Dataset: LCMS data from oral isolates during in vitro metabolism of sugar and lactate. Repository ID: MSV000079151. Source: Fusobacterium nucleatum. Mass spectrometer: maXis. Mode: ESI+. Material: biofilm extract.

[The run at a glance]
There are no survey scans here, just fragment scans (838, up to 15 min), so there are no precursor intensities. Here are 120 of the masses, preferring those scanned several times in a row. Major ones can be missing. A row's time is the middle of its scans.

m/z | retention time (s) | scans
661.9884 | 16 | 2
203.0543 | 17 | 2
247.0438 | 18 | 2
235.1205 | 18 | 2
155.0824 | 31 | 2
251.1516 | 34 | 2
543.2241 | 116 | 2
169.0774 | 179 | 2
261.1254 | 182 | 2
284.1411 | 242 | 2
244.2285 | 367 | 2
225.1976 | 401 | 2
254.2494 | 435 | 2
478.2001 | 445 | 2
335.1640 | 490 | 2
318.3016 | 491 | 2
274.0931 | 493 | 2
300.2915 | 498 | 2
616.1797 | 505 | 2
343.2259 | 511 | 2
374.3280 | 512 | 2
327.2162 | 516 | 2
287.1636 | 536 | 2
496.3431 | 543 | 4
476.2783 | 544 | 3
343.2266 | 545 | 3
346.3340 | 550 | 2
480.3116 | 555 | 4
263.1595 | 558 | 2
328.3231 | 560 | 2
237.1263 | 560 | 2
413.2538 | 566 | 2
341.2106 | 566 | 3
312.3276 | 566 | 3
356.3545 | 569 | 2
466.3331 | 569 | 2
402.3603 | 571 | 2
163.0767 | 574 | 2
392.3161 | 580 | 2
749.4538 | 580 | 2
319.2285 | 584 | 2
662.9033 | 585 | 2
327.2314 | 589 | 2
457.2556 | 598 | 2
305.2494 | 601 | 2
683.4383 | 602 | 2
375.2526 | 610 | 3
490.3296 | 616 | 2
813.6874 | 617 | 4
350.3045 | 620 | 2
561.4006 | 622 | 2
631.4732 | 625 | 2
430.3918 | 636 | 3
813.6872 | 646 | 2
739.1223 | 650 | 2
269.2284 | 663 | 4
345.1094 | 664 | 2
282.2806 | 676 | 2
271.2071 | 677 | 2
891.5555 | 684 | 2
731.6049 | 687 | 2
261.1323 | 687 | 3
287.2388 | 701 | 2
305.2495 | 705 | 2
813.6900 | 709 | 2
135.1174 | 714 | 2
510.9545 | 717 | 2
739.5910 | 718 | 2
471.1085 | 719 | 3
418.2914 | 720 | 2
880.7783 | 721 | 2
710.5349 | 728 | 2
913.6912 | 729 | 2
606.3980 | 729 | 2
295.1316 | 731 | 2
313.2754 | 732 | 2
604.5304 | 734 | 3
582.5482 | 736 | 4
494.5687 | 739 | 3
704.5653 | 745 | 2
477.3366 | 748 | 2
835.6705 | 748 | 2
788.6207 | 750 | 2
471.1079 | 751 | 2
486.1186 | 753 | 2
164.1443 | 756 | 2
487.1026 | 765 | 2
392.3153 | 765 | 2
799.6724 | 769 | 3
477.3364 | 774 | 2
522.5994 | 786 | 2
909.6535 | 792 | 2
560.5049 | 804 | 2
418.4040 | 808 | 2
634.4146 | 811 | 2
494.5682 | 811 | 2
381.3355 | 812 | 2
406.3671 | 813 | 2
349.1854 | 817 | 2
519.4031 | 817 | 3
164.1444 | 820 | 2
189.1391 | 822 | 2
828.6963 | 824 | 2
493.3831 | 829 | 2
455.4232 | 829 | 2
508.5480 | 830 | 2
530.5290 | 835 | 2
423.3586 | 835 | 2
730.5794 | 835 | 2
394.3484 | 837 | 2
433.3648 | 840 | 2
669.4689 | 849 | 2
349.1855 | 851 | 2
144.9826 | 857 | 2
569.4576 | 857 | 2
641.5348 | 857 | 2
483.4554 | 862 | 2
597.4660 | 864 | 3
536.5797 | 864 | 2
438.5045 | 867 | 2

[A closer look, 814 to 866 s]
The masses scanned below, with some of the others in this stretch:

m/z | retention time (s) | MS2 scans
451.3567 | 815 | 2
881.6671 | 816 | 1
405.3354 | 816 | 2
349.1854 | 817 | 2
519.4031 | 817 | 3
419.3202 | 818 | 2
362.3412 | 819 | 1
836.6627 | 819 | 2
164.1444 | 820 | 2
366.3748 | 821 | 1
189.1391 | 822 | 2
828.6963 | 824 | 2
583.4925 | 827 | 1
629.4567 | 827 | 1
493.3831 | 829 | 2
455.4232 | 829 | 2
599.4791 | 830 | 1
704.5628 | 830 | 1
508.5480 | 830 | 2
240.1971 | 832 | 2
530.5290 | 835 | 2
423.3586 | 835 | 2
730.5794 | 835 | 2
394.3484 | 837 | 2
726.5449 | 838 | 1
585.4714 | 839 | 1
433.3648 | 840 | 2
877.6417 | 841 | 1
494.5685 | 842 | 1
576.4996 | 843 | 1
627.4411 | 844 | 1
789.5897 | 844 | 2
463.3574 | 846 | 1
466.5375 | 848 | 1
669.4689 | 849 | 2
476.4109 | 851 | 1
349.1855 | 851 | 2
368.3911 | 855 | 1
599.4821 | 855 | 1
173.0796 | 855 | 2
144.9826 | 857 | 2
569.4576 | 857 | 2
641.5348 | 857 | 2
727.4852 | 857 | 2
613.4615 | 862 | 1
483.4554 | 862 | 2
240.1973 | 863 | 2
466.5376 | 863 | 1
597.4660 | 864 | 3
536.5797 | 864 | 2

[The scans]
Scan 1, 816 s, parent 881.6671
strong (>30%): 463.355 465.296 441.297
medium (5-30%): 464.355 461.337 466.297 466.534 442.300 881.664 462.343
Tentative composition C48H95N2NaO8P+. Another ion of the same compound would help confirm this. (p = 0.56).
Assigned peaks:
466.534 C32H68N+

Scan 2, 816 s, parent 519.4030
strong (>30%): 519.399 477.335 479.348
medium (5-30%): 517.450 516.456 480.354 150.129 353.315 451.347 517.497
Small ions: 150.129 C10H16N+.

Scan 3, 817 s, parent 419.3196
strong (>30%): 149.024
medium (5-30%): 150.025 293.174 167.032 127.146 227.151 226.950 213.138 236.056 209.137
Likely formula C26H42O4 ([M+H]+, ion C26H43O4+). (p = 0.86). Class: Benzene and substituted derivatives. A better scan would help confirm this.
Assigned peaks:
127.146 C9H19+
149.024 C8H5O3+
167.032 C8H7O4+
293.174 C17H25O4+
Ranked candidates for C26H42O4 [M+H]+:
Diisononyl phthalate, CC(C)CCCCCCOC(=O)c1ccccc1C(=O)OCCCCCCC(C)C (5%)
Octyl decyl phthalate, CCCCCCCCCCOC(=O)c1ccccc1C(=O)OCCCCCCCC (4%)
Dinonyl phthalate, CCCCCCCCCOC(=O)c1ccccc1C(=O)OCCCCCCCCC (3%)
something else (88%)

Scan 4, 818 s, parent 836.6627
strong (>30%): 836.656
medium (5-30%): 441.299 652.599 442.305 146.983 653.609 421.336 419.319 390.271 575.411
Tentatively the lipid HexCer 41:1;O3 (C47H91NO9, [M+Na]+). Another ion of the same compound would help confirm this. (p = 0.67).
Assigned peaks:
653.609 C41H81O5+
836.656 precursor

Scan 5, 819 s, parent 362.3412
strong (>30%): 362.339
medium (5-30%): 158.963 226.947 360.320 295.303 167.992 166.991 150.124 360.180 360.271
Composition C22H45NNaO+; not identified further. Another ion of the same compound would help confirm this.

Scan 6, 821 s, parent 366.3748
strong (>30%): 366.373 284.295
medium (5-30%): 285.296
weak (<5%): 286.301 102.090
Likely formula C24H47NO ([M+H]+, ion C24H48NO+). A better scan would help confirm this. (p = 0.73).
Assigned peaks:
284.295 C18H38NO+ (C6H10 lost)
366.373 precursor

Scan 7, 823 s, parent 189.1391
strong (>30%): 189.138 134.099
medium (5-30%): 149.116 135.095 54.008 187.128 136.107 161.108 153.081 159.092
Tentative composition C12H17N2+.

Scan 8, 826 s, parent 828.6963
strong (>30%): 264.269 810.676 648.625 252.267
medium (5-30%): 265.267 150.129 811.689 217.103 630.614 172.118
Likely formula C48H93NO9 ([M+H]+, ion C48H94NO9+). (p = 0.91).
Assigned peaks:
150.129 C10H16N+
217.103 C17H13+
252.267 C17H34N+
264.269 C18H34N+
630.614 C42H80NO2+
648.625 C42H82NO3+
810.676 C48H92NO8+ (H2O lost)

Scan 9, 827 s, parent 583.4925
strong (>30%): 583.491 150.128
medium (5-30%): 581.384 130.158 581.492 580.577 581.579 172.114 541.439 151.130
Precursor loses C3H6 to 541.439. Small ions: 150.128 C10H16N+, 130.158 C8H20N+.

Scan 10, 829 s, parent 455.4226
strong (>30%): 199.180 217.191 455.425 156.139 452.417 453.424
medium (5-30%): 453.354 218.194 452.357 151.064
Ranked ion formulas (unconfirmed): C27H55N2O3+ 0.24.

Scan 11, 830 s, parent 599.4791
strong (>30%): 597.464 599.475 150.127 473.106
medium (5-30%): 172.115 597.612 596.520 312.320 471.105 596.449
No confident match or formula.

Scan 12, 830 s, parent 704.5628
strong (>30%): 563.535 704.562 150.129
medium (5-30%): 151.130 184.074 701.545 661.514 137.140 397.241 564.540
Tentative composition C39H79NO7P+.

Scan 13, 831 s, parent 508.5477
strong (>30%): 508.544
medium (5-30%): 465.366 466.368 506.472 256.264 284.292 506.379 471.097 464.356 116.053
Tentative composition C34H70NO+. A better scan would help confirm this.

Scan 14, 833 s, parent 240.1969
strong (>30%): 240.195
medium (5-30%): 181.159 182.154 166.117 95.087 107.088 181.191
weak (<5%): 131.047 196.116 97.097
Tentative composition C14H26NO2+.

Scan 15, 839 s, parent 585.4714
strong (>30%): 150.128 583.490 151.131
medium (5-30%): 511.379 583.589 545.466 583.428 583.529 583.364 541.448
Small ions: 150.128 C10H16N+.

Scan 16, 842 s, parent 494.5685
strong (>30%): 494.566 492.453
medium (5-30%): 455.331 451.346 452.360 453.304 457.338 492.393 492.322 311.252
Not annotated.

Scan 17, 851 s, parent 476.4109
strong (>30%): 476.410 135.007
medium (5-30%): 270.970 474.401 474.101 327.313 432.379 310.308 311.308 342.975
No annotation.

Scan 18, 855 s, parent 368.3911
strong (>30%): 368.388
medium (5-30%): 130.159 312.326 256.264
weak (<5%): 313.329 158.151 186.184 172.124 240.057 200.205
Likely formula C24H49NO ([M+H]+, ion C24H50NO+). (p = 0.91). Class: Fatty Acyls.
Assigned peaks:
130.159 C8H20N+
186.184 C11H24NO+
256.264 C16H34NO+
312.326 C20H42NO+ (C4H8 lost)
368.388 precursor

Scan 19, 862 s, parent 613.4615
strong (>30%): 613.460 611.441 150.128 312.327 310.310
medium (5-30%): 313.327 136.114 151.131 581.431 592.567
Precursor loses CH4O to 581.431.

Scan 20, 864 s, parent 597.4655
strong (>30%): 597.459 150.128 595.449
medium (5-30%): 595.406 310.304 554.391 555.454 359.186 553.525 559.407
Precursor loses C2H2O to 555.454. Small ions: 150.128 C10H16N+.

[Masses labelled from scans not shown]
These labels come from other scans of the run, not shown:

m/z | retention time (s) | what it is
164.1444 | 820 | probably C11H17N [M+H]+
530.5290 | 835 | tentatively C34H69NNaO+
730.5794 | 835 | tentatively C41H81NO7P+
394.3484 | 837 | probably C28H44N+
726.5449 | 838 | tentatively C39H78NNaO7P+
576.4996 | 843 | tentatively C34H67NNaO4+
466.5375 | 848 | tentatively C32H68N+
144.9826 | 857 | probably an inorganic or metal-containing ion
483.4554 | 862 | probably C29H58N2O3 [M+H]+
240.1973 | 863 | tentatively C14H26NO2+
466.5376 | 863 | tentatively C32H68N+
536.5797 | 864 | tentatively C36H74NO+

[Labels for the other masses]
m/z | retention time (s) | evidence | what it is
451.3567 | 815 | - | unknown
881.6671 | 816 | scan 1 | tentatively C48H95N2NaO8P+
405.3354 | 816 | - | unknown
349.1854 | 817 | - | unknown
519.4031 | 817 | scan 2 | unknown
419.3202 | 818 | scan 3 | probably C26H42O4 [M+H]+
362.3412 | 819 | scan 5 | probably C22H45NNaO+
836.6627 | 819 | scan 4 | tentatively HexCer 41:1;O3, C47H91NO9 [M+Na]+
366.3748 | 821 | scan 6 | probably C24H47NO [M+H]+
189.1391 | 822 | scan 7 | tentatively C12H17N2+
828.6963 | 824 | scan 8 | probably C48H93NO9 [M+H]+
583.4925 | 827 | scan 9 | unknown
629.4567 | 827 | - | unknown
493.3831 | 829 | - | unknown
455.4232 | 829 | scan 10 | unknown
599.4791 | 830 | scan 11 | unknown
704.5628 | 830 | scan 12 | tentatively C39H79NO7P+
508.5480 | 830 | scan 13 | tentatively C34H70NO+
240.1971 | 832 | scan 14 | tentatively C14H26NO2+
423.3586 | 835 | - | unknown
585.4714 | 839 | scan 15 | unknown
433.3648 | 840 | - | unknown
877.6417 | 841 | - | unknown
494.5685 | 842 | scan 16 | unknown
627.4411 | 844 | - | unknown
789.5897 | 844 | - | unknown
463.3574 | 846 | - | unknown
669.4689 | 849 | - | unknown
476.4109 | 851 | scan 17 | unknown
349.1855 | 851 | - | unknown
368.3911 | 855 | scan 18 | probably C24H49NO [M+H]+
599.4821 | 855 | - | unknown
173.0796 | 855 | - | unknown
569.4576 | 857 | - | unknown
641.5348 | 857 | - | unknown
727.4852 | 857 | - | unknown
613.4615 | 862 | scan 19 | unknown
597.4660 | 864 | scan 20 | unknown